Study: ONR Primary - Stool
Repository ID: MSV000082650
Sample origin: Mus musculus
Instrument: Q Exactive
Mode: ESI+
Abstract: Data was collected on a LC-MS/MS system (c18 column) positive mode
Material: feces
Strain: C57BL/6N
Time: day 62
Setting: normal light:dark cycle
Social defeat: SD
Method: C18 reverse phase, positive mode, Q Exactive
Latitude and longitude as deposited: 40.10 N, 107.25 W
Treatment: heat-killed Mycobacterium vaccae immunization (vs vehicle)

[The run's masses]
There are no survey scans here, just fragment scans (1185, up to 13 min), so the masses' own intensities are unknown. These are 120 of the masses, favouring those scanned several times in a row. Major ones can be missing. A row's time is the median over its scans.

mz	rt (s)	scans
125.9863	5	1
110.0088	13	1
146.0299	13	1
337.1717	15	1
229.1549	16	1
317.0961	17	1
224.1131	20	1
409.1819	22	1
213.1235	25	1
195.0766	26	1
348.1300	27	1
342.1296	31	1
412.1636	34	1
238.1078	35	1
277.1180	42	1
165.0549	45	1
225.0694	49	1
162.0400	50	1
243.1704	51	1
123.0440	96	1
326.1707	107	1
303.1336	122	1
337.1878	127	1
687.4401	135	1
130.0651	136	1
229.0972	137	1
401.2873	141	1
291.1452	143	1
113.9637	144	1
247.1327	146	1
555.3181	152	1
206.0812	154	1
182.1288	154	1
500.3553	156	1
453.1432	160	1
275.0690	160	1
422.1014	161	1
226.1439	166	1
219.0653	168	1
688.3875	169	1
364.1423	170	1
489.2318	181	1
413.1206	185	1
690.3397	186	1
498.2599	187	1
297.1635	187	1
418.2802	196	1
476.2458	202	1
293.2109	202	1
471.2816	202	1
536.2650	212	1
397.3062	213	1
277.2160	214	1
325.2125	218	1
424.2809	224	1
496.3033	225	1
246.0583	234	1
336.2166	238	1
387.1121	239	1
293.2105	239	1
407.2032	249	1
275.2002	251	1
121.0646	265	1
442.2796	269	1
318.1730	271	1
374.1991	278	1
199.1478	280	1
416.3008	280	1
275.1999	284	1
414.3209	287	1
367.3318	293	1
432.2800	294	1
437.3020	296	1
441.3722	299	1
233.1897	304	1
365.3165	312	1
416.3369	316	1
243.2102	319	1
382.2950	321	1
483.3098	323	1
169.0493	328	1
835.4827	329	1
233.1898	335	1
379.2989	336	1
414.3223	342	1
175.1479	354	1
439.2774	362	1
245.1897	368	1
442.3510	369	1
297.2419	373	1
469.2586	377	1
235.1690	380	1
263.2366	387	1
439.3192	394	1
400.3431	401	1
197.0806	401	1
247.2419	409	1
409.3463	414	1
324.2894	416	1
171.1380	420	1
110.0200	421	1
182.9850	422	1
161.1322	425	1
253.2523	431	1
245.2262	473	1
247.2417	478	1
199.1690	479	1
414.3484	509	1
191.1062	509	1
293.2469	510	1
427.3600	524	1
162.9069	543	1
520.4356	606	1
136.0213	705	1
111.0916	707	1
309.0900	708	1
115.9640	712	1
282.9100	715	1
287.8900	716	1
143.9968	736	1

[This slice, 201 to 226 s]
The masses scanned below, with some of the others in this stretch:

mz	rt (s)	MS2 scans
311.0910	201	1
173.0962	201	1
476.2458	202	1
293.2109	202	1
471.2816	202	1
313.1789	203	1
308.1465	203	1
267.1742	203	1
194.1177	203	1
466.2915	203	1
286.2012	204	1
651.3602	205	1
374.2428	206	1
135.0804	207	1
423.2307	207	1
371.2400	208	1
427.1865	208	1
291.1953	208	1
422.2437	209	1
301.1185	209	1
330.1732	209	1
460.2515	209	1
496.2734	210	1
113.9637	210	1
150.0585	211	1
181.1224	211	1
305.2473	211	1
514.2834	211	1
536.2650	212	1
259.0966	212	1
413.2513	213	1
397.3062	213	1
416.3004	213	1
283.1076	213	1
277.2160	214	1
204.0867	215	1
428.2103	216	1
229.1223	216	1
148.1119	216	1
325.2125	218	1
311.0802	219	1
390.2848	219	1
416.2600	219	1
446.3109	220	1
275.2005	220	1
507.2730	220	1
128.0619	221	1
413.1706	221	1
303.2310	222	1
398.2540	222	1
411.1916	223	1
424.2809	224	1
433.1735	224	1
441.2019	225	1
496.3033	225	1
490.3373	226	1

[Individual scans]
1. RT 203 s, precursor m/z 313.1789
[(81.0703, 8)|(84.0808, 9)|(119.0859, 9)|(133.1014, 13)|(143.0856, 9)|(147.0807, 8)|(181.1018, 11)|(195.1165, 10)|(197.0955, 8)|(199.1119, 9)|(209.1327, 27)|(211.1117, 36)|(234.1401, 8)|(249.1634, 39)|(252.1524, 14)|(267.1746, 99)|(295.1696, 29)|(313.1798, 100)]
The ion is C20H25O3+.
Peak assignments: 313.1798 = precursor; 295.1696 = C20H23O2+ loss of H2O; 267.1746 = C19H23O+ loss of CH2O2; 249.1634 = C19H21+ loss of CH2O2 + H2O; 211.1117 = C15H15O+ loss of C5H10O2; 209.1327 = C16H17+ loss of C4H8O3; 199.1119 = C14H15O+ loss of C6H10O2; 197.0955 = C14H13O+ loss of C6H12O2; 195.1165 = C15H15+ loss of C5H10O3; 181.1018 = C14H13+ loss of C6H12O3; 147.0807 = C10H11O+ loss of C10H14O2; 143.0856 = C11H11+ loss of C9H14O3; 133.1014 = C10H13+ loss of C10H12O3; 119.0859 = C9H11+ loss of C11H14O3; 81.0703 = C6H9+

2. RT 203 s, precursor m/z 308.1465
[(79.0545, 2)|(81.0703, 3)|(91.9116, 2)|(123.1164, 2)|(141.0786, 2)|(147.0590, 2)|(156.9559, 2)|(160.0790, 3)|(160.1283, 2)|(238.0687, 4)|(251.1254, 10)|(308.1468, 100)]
Tentative composition C14H23NNaO5+.
Peak assignments: 308.1468 = precursor; 251.1254 = C12H20NaO4+ loss of C2H3NO; 238.0687 = C9H13NNaO5+ loss of C5H10; 123.1164 = C9H15+ loss of C5H8NNaO5; 81.0703 = C6H9+; 79.0545 = C6H7+

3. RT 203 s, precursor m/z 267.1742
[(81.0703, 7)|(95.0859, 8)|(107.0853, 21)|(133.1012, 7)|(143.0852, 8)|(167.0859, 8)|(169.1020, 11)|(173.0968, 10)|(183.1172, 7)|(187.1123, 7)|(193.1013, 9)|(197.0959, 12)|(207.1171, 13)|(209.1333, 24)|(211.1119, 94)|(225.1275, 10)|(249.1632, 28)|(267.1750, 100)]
The ion is C19H23O+.
Peak assignments: 267.1750 = precursor; 249.1632 = C19H21+ loss of H2O; 225.1275 = C16H17O+ loss of C3H6; 211.1119 = C15H15O+ loss of C4H8; 209.1333 = C16H17+ loss of C3H6O; 207.1171 = C16H15+ loss of C3H8O; 197.0959 = C14H13O+ loss of C5H10; 193.1013 = C15H13+ loss of C4H10O; 187.1123 = C13H15O+ loss of C6H8; 183.1172 = C14H15+ loss of C5H8O; 173.0968 = C12H13O+ loss of C7H10; 169.1020 = C13H13+ loss of C6H10O; 167.0859 = C13H11+ loss of C6H12O; 143.0852 = C11H11+ loss of C8H12O; 133.1012 = C10H13+ loss of C9H10O; 107.0853 = C8H11+ loss of C11H12O; 95.0859 = C7H11+ loss of C12H12O; 81.0703 = C6H9+ loss of C13H14O

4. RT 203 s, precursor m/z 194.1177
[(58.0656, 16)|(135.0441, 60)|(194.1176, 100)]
C11H16NO2+; most likely C11H15NO2 as [M+H]+. No structure assigned.
Chance of each structure for C11H15NO2 [M+H]+: 0.07 1,3-Benzodioxolylbutanamine, CCC(N)Cc1ccc2c(c1)OCO2; 0.04 3-[[ethyl(methyl)amino]methyl]benzoic acid, CCN(C)Cc1cccc(C(=O)O)c1; 0.89 not listed
Peak assignments: 194.1176 = precursor; 135.0441 = C8H7O2+ loss of C3H9N; 58.0656 = C3H8N+ loss of C8H8O2

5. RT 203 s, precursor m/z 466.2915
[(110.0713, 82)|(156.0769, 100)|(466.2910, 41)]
Tentative composition C24H40N3O6+. Class: Carboxylic acids and derivatives.
Peak assignments: 466.2910 = precursor; 156.0769 = C6H10N3O2+; 110.0713 = C5H8N3+

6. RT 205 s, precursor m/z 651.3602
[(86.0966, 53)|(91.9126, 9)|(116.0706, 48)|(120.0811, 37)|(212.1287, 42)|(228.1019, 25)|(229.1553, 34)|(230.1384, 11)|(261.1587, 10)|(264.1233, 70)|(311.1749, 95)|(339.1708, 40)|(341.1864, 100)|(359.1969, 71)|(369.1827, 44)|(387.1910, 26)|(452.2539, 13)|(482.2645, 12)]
Tentative composition C32H51N4O10+.
Peak assignments: 387.1910 = C21H27N2O5+; 359.1969 = C20H27N2O4+; 341.1864 = C20H25N2O3+; 339.1708 = C20H23N2O3+; 311.1749 = C19H23N2O2+; 264.1233 = C14H18NO4+; 230.1384 = C11H20NO4+; 229.1553 = C11H21N2O3+; 228.1019 = C14H14NO2+; 212.1287 = C11H18NO3+; 120.0811 = C8H10N+; 116.0706 = C5H10NO2+; 86.0966 = C5H12N+

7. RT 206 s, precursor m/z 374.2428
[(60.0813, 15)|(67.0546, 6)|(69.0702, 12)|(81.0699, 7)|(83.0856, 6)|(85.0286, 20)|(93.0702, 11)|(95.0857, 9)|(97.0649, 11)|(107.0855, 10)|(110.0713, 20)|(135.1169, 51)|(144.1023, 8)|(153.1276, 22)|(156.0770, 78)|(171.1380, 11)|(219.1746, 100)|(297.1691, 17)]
C21H32N3O3+; most likely C21H31N3O3 as [M+H]+. No structure assigned. Class: Carboxylic acids and derivatives. This scan alone may not settle the call.
Chance of each structure for C21H31N3O3 [M+H]+: 0.16 CC(C)(C)c1cc(CNC(Cc2cnc[nH]2)C(=O)O)cc(C(C)(C)C)c1O (in silico); 0.84 not listed
Peak assignments: 219.1746 = C15H23O+ loss of C6H9N3O2; 171.1380 = C10H19O2+; 156.0770 = C6H10N3O2+; 153.1276 = C10H17O+; 144.1023 = C7H14NO2+; 135.1169 = C10H15+; 110.0713 = C5H8N3+; 107.0855 = C8H11+; 97.0649 = C6H9O+; 95.0857 = C7H11+; 93.0702 = C7H9+; 85.0286 = C4H5O2+; 83.0856 = C6H11+; 81.0699 = C6H9+; 69.0702 = C5H9+; 67.0546 = C5H7+; 60.0813 = C3H10N+

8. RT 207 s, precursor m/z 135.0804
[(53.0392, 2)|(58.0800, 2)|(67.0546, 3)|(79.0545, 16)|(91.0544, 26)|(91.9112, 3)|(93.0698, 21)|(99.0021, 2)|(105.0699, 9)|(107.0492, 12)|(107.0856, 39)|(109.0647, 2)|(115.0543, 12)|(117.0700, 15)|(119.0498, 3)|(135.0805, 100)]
The ion is C9H11O+.
Peak assignments: 135.0805 = precursor; 119.0498 = C8H7O+ loss of CH4; 117.0700 = C9H9+ loss of H2O; 109.0647 = C7H9O+ loss of C2H2; 107.0856 = C8H11+ loss of CO; 107.0492 = C7H7O+ loss of C2H4; 105.0699 = C8H9+ loss of CH2O; 93.0698 = C7H9+ loss of C2H2O; 91.0544 = C7H7+ loss of C2H4O; 79.0545 = C6H7+ loss of C3H4O; 67.0546 = C5H7+ loss of C4H4O; 53.0392 = C4H5+ loss of C5H6O

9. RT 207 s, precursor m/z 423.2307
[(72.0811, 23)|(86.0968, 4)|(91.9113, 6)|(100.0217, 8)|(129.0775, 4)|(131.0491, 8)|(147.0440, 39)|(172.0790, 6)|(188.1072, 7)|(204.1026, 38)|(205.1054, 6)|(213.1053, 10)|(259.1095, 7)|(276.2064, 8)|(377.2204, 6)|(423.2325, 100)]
Tentative composition C22H35N2O4S+.
Peak assignments: 423.2325 = precursor; 213.1053 = C10H17N2OS+; 204.1026 = C12H14NO2+; 188.1072 = C12H14NO+; 172.0790 = C8H14NOS+; 147.0440 = C9H7O2+; 131.0491 = C9H7O+; 100.0217 = C4H6NS+; 86.0968 = C5H12N+; 72.0811 = C4H10N+

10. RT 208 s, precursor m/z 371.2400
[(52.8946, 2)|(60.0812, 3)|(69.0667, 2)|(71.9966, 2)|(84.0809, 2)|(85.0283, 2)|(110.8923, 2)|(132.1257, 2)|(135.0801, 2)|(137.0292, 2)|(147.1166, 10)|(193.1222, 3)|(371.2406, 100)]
Small ions: 147.1166 C11H15+, 85.0283 C4H5O2+, 84.0809 C5H10N+, 60.0812 C3H10N+. Often a marker: 85.0283 (the acylcarnitine marker), 84.0809 (lysine or pipecolate immonium); isomers are possible. No confident formula. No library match.

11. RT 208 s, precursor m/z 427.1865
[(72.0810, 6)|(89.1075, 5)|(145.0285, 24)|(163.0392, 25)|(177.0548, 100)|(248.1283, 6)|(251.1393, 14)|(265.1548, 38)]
C23H27N2O6+; most likely C23H26N2O6 as [M+H]+. No structure assigned.
Chance of each structure for C23H26N2O6 [M+H]+: 0.20 COc1cc(C=CC(=O)NCCCCNC(=O)C=Cc2ccc(O)c(O)c2)ccc1O (in silico); 0.80 not listed
Peak assignments: 265.1548 = C14H21N2O3+ loss of C9H6O3; 251.1393 = C13H19N2O3+ loss of C10H8O3; 248.1283 = C14H18NO3+ loss of C9H9NO3; 177.0548 = C10H9O3+; 163.0392 = C9H7O3+; 145.0285 = C9H5O2+; 89.1075 = C4H13N2+; 72.0810 = C4H10N+

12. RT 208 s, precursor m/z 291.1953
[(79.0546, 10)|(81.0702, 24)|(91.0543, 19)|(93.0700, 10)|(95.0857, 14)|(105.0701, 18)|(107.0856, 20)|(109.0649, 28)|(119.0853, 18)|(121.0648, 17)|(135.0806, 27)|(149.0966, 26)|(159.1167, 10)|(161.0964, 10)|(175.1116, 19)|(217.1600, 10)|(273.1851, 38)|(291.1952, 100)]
The ion is C18H27O3+.
Peak assignments: 291.1952 = precursor; 273.1851 = C18H25O2+ loss of H2O; 175.1116 = C12H15O+ loss of C6H12O2; 161.0964 = C11H13O+ loss of C7H14O2; 159.1167 = C12H15+ loss of C6H12O3; 149.0966 = C10H13O+ loss of C8H14O2; 135.0806 = C9H11O+ loss of C9H16O2; 121.0648 = C8H9O+ loss of C10H18O2; 119.0853 = C9H11+ loss of C9H16O3; 109.0649 = C7H9O+ loss of C11H18O2; 107.0856 = C8H11+ loss of C10H16O3; 105.0701 = C8H9+ loss of C10H18O3; 95.0857 = C7H11+ loss of C11H16O3; 93.0700 = C7H9+ loss of C11H18O3; 91.0543 = C7H7+; 81.0702 = C6H9+; 79.0546 = C6H7+

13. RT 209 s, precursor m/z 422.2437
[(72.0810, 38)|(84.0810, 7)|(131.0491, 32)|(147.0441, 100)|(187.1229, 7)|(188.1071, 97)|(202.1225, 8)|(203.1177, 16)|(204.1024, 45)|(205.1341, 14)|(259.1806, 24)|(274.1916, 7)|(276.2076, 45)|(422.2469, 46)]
C25H32N3O3+; most likely C25H31N3O3 as [M+H]+. No structure assigned.
Peak assignments: 422.2469 = precursor; 276.2076 = C16H26N3O+ loss of C9H6O2; 274.1916 = C16H24N3O+ loss of C9H8O2; 259.1806 = C16H23N2O+ loss of C9H9NO2; 205.1341 = C12H17N2O+; 204.1024 = C12H14NO2+; 203.1177 = C12H15N2O+; 202.1225 = C13H16NO+; 188.1071 = C12H14NO+; 187.1229 = C12H15N2+; 147.0441 = C9H7O2+; 131.0491 = C9H7O+; 84.0810 = C5H10N+; 72.0810 = C4H10N+

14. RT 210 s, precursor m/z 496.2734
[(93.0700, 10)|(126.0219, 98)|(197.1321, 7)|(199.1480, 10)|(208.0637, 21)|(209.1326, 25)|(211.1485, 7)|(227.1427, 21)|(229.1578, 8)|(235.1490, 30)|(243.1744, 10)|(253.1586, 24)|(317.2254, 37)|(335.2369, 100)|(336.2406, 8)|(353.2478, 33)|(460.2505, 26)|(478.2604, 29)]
The ion is C26H42NO6S+. Class: Steroids and steroid derivatives.
Peak assignments: 478.2604 = C26H40NO5S+ loss of H2O; 460.2505 = C26H38NO4S+ loss of 2 H2O; 353.2478 = C24H33O2+; 335.2369 = C24H31O+; 317.2254 = C24H29+; 253.1586 = C18H21O+; 243.1744 = C17H23O+; 235.1490 = C18H19+; 229.1578 = C16H21O+; 227.1427 = C16H19O+; 211.1485 = C16H19+; 209.1326 = C16H17+; 208.0637 = C7H14NO4S+; 199.1480 = C15H19+; 197.1321 = C15H17+; 126.0219 = C2H8NO3S+; 93.0700 = C7H9+

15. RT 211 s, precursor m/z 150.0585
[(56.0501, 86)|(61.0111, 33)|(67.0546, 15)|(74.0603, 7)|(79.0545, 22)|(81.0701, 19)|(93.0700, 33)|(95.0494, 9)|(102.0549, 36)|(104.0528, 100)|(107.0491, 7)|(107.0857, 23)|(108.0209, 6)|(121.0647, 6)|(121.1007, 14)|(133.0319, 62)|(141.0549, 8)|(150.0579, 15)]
[M+H]+ of C5H11NO2S, probably Methionine, CSCCC(N)C(=O)O. Class: Carboxylic acids and derivatives.
Chance of each structure for C5H11NO2S [M+H]+: 0.88 Methionine, CSCCC(N)C(=O)O; 0.12 not listed
Peak assignments: 150.0579 = precursor; 133.0319 = C5H9O2S+ loss of NH3; 104.0528 = C4H10NS+ loss of CH2O2; 102.0549 = C4H8NO2+ loss of CH4S; 74.0603 = C3H8NO+ loss of C2H4OS; 67.0546 = C5H7+; 61.0111 = C2H5S+ loss of C3H7NO2; 56.0501 = C3H6N+ loss of C2H6O2S

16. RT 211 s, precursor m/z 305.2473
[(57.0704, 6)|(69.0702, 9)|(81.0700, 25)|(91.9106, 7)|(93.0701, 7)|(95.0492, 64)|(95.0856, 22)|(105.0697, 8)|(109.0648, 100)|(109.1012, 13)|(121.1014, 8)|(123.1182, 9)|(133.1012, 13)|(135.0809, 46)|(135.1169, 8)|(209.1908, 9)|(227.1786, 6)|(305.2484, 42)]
Tentative composition C20H33O2+.
Peak assignments: 305.2484 = precursor; 227.1786 = C17H23+; 209.1908 = C14H25O+ loss of C6H8O; 135.1169 = C10H15+ loss of C10H18O2; 135.0809 = C9H11O+ loss of C11H22O; 133.1012 = C10H13+ loss of C10H20O2; 121.1014 = C9H13+ loss of C11H20O2; 109.1012 = C8H13+ loss of C12H20O2; 109.0648 = C7H9O+ loss of C13H24O; 105.0697 = C8H9+; 95.0856 = C7H11+; 95.0492 = C6H7O+; 93.0701 = C7H9+; 81.0700 = C6H9+; 69.0702 = C5H9+; 57.0704 = C4H9+

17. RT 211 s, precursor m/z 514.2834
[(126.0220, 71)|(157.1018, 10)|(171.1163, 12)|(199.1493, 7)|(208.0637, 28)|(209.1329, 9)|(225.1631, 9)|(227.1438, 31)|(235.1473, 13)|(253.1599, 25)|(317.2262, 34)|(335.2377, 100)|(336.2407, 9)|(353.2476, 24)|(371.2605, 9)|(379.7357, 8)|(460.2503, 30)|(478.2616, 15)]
Tentatively 7-oxo-taurodeoxycholate, CC(CCC(=O)NCCS(=O)(=O)O)C1CCC2C3C(=O)CC4CC(O)CCC4(C)C3CC(O)C12C (C26H43NO7S, [M+H]+).
Chance of each structure for C26H43NO7S [M+H]+: 0.52 7-oxo-taurodeoxycholate, CC(CCC(=O)NCCS(=O)(=O)O)C1CCC2C3C(=O)CC4CC(O)CCC4(C)C3CC(O)C12C; 0.48 not listed
Peak assignments: 478.2616 = C26H40NO5S+ loss of 2 H2O; 460.2503 = C26H38NO4S+ loss of 3 H2O; 371.2605 = C21H39O3S+ loss of C5H5NO4; 353.2476 = C24H33O2+; 335.2377 = C24H31O+; 317.2262 = C24H29+; 253.1599 = C18H21O+; 235.1473 = C18H19+; 227.1438 = C16H19O+; 225.1631 = C17H21+; 209.1329 = C16H17+; 208.0637 = C7H14NO4S+; 171.1163 = C13H15+; 157.1018 = C12H13+; 126.0220 = C2H8NO3S+

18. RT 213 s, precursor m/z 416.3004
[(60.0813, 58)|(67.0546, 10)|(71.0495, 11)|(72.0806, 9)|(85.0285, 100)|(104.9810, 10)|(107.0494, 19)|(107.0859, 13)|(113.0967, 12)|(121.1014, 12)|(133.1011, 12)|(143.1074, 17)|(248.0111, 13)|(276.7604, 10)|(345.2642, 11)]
Fragments are those of a acylcarnitine. Mass fits CAR 15:1;O2, C22H41NO6, as [M+H]+.
Peak assignments: 345.2642 = C19H37O5+ loss of C3H5NO; 143.1074 = C8H15O2+; 133.1011 = C10H13+; 121.1014 = C9H13+; 113.0967 = C7H13O+; 107.0859 = C8H11+; 107.0494 = C7H7O+; 104.9810 = C2HO5+; 85.0285 = C4H5O2+; 72.0806 = C4H10N+; 71.0495 = C4H7O+; 67.0546 = C5H7+; 60.0813 = C3H10N+

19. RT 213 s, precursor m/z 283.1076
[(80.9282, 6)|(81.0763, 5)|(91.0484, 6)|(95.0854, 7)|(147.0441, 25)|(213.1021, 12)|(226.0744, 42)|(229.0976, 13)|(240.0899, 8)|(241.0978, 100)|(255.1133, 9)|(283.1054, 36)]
Tentative composition C16H15N2O3+. This ion alone may not settle the call.
Peak assignments: 283.1054 = precursor; 255.1133 = C15H15N2O2+ loss of CO; 241.0978 = C14H13N2O2+ loss of C2H2O; 229.0976 = C13H13N2O2+ loss of C3H2O; 226.0744 = C13H10N2O2+•; 213.1021 = C13H13N2O+ loss of C3H2O2; 147.0441 = C9H7O2+ loss of C7H8N2O

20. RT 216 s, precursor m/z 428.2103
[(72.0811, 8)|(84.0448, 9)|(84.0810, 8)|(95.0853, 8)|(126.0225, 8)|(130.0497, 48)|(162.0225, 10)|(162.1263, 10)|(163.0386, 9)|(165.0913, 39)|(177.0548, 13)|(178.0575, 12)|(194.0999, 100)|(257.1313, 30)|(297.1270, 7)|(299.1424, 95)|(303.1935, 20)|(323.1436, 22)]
Small ions: 130.0497 C5H8NO3+, 95.0853 C7H11+, 84.0810 C5H10N+, 84.0448 C4H6NO+, 72.0811 C4H10N+. No confident formula. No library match.

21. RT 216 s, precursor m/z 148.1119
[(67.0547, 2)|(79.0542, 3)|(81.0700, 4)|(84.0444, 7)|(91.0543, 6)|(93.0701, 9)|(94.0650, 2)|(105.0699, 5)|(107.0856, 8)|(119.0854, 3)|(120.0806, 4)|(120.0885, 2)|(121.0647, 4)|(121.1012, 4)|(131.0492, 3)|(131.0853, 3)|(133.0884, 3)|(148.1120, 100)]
The ion is C10H14N+. This scan alone may not settle the call.
Peak assignments: 148.1120 = precursor; 131.0853 = C10H11+ loss of NH3; 121.1012 = C9H13+ loss of HCN; 120.0806 = C8H10N+ loss of C2H4; 119.0854 = C9H11+ loss of CH3N; 107.0856 = C8H11+ loss of C2H3N; 105.0699 = C8H9+ loss of C2H5N; 94.0650 = C6H8N+ loss of C4H6; 93.0701 = C7H9+ loss of C3H5N; 91.0543 = C7H7+ loss of C3H7N; 81.0700 = C6H9+ loss of C4H5N; 79.0542 = C6H7+ loss of C4H7N; 67.0547 = C5H7+ loss of C5H7N

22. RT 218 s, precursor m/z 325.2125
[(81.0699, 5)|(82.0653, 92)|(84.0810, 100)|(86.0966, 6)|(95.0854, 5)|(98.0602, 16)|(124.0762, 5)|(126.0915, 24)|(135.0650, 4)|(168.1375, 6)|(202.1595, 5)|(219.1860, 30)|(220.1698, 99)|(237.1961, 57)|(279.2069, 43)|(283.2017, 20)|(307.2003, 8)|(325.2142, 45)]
The ion is C17H29N2O4+. Class: Carboxylic acids and derivatives.
Peak assignments: 325.2142 = precursor; 283.2017 = C15H27N2O3+ loss of C2H2O; 279.2069 = C16H27N2O2+ loss of CH2O2; 237.1961 = C14H25N2O+ loss of C3H4O3; 220.1698 = C14H22NO+ loss of C3H7NO3; 219.1860 = C14H23N2+ loss of C3H6O4; 202.1595 = C14H20N+ loss of C3H9NO4; 168.1375 = C10H18NO+ loss of C7H11NO3; 135.0650 = C5H11O4+ loss of C12H18N2; 126.0915 = C7H12NO+ loss of C10H17NO3; 124.0762 = C7H10NO+; 98.0602 = C5H8NO+; 95.0854 = C7H11+; 86.0966 = C5H12N+; 84.0810 = C5H10N+; 82.0653 = C5H8N+; 81.0699 = C6H9+

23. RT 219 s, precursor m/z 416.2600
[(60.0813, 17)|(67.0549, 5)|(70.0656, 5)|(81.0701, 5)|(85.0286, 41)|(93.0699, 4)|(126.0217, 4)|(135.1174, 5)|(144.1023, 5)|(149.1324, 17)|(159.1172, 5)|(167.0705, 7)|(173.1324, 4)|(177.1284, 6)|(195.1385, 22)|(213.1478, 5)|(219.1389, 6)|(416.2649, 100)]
Small ions: 173.1324 C13H17+, 159.1172 C12H15+, 149.1324 C11H17+, 144.1023 C7H14NO2+, 135.1174 C10H15+, 93.0699 C7H9+, 85.0286 C4H5O2+, 81.0701 C6H9+, 70.0656 C4H8N+, 67.0549 C5H7+, 60.0813 C3H10N+. Often a marker: 85.0286 (the acylcarnitine marker); isomers are possible. No confident formula. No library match.

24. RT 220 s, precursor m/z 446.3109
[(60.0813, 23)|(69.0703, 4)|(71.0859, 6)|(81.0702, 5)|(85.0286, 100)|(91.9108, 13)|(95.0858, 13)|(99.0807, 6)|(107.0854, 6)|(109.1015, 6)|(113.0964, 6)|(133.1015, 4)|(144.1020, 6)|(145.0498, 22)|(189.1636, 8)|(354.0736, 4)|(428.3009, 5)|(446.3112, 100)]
Probably CAR 16:1;O3, C23H43NO7, as [M+H]+.
Peak assignments: 446.3112 = precursor; 428.3009 = C23H42NO6+ loss of H2O; 189.1636 = C14H21+; 145.0498 = C6H9O4+; 144.1020 = C7H14NO2+; 133.1015 = C10H13+; 113.0964 = C7H13O+; 109.1015 = C8H13+; 107.0854 = C8H11+; 99.0807 = C6H11O+; 95.0858 = C7H11+; 85.0286 = C4H5O2+; 81.0702 = C6H9+; 71.0859 = C5H11+; 69.0703 = C5H9+; 60.0813 = C3H10N+

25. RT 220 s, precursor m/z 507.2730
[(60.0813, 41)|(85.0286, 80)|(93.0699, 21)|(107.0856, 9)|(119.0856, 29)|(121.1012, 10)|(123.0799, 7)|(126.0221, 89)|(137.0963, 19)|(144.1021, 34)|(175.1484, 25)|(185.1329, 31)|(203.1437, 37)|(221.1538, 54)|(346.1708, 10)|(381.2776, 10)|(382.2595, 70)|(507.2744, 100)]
C23H43N2O8S+; most likely C23H42N2O8S as [M+H]+. No structure assigned.
Chance of each structure for C23H42N2O8S [M+H]+: 0.11 C[N+](C)(C)CC(CC(=O)[O-])OC(=O)CCCCCCCC=CCCCC(=O)NCCS(=O)(=O)O (in silico); 0.89 not listed
Peak assignments: 507.2744 = precursor; 382.2595 = C21H36NO5+ loss of C2H7NO3S; 221.1538 = C14H21O2+; 203.1437 = C14H19O+; 185.1329 = C14H17+; 175.1484 = C13H19+; 144.1021 = C7H14NO2+; 137.0963 = C9H13O+; 126.0221 = C2H8NO3S+; 123.0799 = C8H11O+; 121.1012 = C9H13+; 119.0856 = C9H11+; 107.0856 = C8H11+; 93.0699 = C7H9+; 85.0286 = C4H5O2+; 60.0813 = C3H10N+

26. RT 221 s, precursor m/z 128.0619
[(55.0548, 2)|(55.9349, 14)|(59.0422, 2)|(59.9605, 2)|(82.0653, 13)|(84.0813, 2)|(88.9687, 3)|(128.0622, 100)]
Reads as inorganic or metal-containing ion. This scan alone may not settle the call.

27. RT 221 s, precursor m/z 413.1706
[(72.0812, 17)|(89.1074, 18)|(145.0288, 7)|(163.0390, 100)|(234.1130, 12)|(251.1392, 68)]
Tentatively Dicaffeoylputrescine, O=C(C=Cc1ccc(O)c(O)c1)NCCCCNC(=O)C=Cc1ccc(O)c(O)c1 (C22H24N2O6, [M+H]+).
Chance of each structure for C22H24N2O6 [M+H]+: 0.65 Dicaffeoylputrescine, O=C(C=Cc1ccc(O)c(O)c1)NCCCCNC(=O)C=Cc1ccc(O)c(O)c1; 0.35 not listed
Peak assignments: 251.1392 = C13H19N2O3+ loss of C9H6O3; 234.1130 = C13H16NO3+ loss of C9H9NO3; 163.0390 = C9H7O3+; 145.0288 = C9H5O2+; 89.1074 = C4H13N2+; 72.0812 = C4H10N+

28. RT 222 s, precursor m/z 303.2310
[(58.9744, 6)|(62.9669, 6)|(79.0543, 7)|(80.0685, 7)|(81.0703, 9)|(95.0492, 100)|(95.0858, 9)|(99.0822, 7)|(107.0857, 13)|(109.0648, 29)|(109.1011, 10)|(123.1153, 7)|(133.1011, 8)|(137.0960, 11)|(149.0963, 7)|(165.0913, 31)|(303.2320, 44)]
The ion is C20H31O2+.
Peak assignments: 303.2320 = precursor; 165.0913 = C10H13O2+ loss of C10H18; 149.0963 = C10H13O+ loss of C10H18O; 137.0960 = C9H13O+ loss of C11H18O; 133.1011 = C10H13+ loss of C10H18O2; 109.1011 = C8H13+ loss of C12H18O2; 109.0648 = C7H9O+ loss of C13H22O; 107.0857 = C8H11+ loss of C12H20O2; 95.0858 = C7H11+; 95.0492 = C6H7O+; 81.0703 = C6H9+; 79.0543 = C6H7+

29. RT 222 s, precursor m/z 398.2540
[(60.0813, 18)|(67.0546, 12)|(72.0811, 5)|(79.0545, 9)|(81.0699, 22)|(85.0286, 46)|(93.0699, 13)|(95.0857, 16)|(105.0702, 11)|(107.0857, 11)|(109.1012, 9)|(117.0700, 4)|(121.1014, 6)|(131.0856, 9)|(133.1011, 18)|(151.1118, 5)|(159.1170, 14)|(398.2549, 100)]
Lipid: CAR 14:3;O2 (C21H35NO6, [M+H]+). The places of the oxygens and of any double bond are not determined.
Peak assignments: 398.2549 = precursor; 159.1170 = C12H15+; 151.1118 = C10H15O+; 133.1011 = C10H13+; 131.0856 = C10H11+; 121.1014 = C9H13+; 117.0700 = C9H9+; 109.1012 = C8H13+; 107.0857 = C8H11+; 105.0702 = C8H9+; 95.0857 = C7H11+; 93.0699 = C7H9+; 85.0286 = C4H5O2+; 81.0699 = C6H9+; 79.0545 = C6H7+; 72.0811 = C4H10N+; 67.0546 = C5H7+; 60.0813 = C3H10N+

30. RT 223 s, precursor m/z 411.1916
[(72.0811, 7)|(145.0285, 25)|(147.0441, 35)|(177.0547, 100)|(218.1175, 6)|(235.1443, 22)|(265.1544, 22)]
[M+H]+ of C23H26N2O5, probably COc1cc(C=CC(=O)NCCCCNC(=O)C=Cc2ccc(O)cc2)ccc1O. Class: Cinnamic acids and derivatives.
Chance of each structure for C23H26N2O5 [M+H]+: 0.72 COc1cc(C=CC(=O)NCCCCNC(=O)C=Cc2ccc(O)cc2)ccc1O; 0.04 Coumaroyl feruloylputrescine, COc1cc(C=CC(=O)N(CCCCN)C(=O)C=Cc2ccc(O)cc2)ccc1O; 0.24 not listed
Peak assignments: 265.1544 = C14H21N2O3+ loss of C9H6O2; 235.1443 = C13H19N2O2+ loss of C10H8O3; 218.1175 = C13H16NO2+ loss of C10H11NO3; 177.0547 = C10H9O3+ feruloyl acylium; 147.0441 = C9H7O2+ coumaroyl acylium; 145.0285 = C9H5O2+; 72.0811 = C4H10N+

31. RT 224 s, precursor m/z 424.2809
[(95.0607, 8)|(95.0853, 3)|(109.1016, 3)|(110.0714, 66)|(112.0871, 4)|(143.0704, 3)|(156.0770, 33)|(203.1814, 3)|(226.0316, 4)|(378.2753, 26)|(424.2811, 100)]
C22H38N3O5+; most likely C22H37N3O5 as [M+H]+. No structure assigned. Class: Carboxylic acids and derivatives.
Chance of each structure for C22H37N3O5 [M+H]+: 0.20 O=C(O)CCCCCCCCCCCCCCC(=O)NC(Cc1cnc[nH]1)C(=O)O (in silico); 0.80 not listed
Peak assignments: 424.2811 = precursor; 378.2753 = C21H36N3O3+ loss of CH2O2; 156.0770 = C6H10N3O2+; 143.0704 = C7H11O3+; 112.0871 = C5H10N3+; 110.0714 = C5H8N3+; 109.1016 = C8H13+; 95.0853 = C7H11+; 95.0607 = C5H7N2+

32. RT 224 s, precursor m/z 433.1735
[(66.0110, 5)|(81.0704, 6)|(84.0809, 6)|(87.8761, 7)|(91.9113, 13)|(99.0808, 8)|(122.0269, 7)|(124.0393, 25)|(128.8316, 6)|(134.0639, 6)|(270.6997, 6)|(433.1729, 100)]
Appears at about the same time as scan 30, and together they fit one molecule, C23H26N2O5, as [M+H]+ there and [M+Na]+ here. The ion is then C23H26N2NaO5+.
Peak assignments: 433.1729 = precursor; 124.0393 = C6H6NO2+; 99.0808 = C6H11O+; 84.0809 = C5H10N+; 81.0704 = C6H9+; 66.0110 = C4H2O+•

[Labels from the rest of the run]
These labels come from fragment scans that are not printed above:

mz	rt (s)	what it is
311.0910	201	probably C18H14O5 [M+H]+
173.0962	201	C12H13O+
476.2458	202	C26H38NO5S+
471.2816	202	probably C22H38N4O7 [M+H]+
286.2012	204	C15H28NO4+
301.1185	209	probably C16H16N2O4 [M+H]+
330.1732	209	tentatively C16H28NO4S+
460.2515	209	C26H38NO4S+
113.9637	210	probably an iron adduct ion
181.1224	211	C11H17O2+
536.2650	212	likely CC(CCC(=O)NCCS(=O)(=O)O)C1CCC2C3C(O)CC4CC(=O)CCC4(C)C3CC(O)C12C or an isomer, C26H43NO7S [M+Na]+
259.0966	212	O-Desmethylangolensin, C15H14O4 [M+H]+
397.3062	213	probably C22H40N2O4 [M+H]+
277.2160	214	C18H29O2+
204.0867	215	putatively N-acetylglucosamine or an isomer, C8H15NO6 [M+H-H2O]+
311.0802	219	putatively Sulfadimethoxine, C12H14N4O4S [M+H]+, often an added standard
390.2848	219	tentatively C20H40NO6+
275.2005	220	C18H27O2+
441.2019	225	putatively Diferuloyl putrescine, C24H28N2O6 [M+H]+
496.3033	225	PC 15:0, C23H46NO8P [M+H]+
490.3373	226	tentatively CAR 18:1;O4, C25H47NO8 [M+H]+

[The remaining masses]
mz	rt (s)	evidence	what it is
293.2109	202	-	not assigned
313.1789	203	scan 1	C20H25O3+
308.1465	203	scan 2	tentatively C14H23NNaO5+
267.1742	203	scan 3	C19H23O+
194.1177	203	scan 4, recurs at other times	probably C11H15NO2 [M+H]+ (perhaps background, or a peak's tail)
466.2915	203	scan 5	tentatively C24H40N3O6+
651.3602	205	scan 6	tentatively C32H51N4O10+
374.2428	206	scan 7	probably C21H31N3O3 [M+H]+
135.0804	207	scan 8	C9H11O+
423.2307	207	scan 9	tentatively C22H35N2O4S+
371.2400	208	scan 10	not assigned
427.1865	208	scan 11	probably C23H26N2O6 [M+H]+
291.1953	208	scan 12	C18H27O3+
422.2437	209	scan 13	probably C25H31N3O3 [M+H]+
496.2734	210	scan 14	C26H42NO6S+
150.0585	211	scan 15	likely Methionine, C5H11NO2S [M+H]+
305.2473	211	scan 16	tentatively C20H33O2+
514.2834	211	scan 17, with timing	tentatively 7-oxo-taurodeoxycholate, C26H43NO7S [M+H]+, though it may just be [M+H]+ of the molecule that gives 536.2650 (C26H43NO7S)
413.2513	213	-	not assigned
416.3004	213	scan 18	CAR 15:1;O2, C22H41NO6 [M+H]+
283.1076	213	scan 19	tentatively C16H15N2O3+
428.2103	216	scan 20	not assigned
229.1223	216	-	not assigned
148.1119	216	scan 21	probably C10H14N+
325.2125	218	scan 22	C17H29N2O4+
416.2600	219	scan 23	not assigned
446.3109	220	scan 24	likely CAR 16:1;O3, C23H43NO7 [M+H]+
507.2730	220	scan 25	probably C23H42N2O8S [M+H]+
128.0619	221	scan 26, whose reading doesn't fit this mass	not assigned
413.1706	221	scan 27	tentatively Dicaffeoylputrescine, C22H24N2O6 [M+H]+
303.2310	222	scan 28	C20H31O2+
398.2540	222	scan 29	CAR 14:3;O2, C21H35NO6 [M+H]+
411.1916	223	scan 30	likely COc1cc(C=CC(=O)NCCCCNC(=O)C=Cc2ccc(O)cc2)ccc1O, C23H26N2O5 [M+H]+
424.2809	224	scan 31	probably C22H37N3O5 [M+H]+
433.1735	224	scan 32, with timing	probably [M+Na]+ of the molecule that gives 411.1916 (C23H26N2O5)

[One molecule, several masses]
- At 223 s, 2 masses probably come from one molecule, likely COc1cc(C=CC(=O)NCCCCNC(=O)C=Cc2ccc(O)cc2)ccc1O (C23H26N2O5): 411.1916 [M+H]+ and 433.1735 [M+Na]+.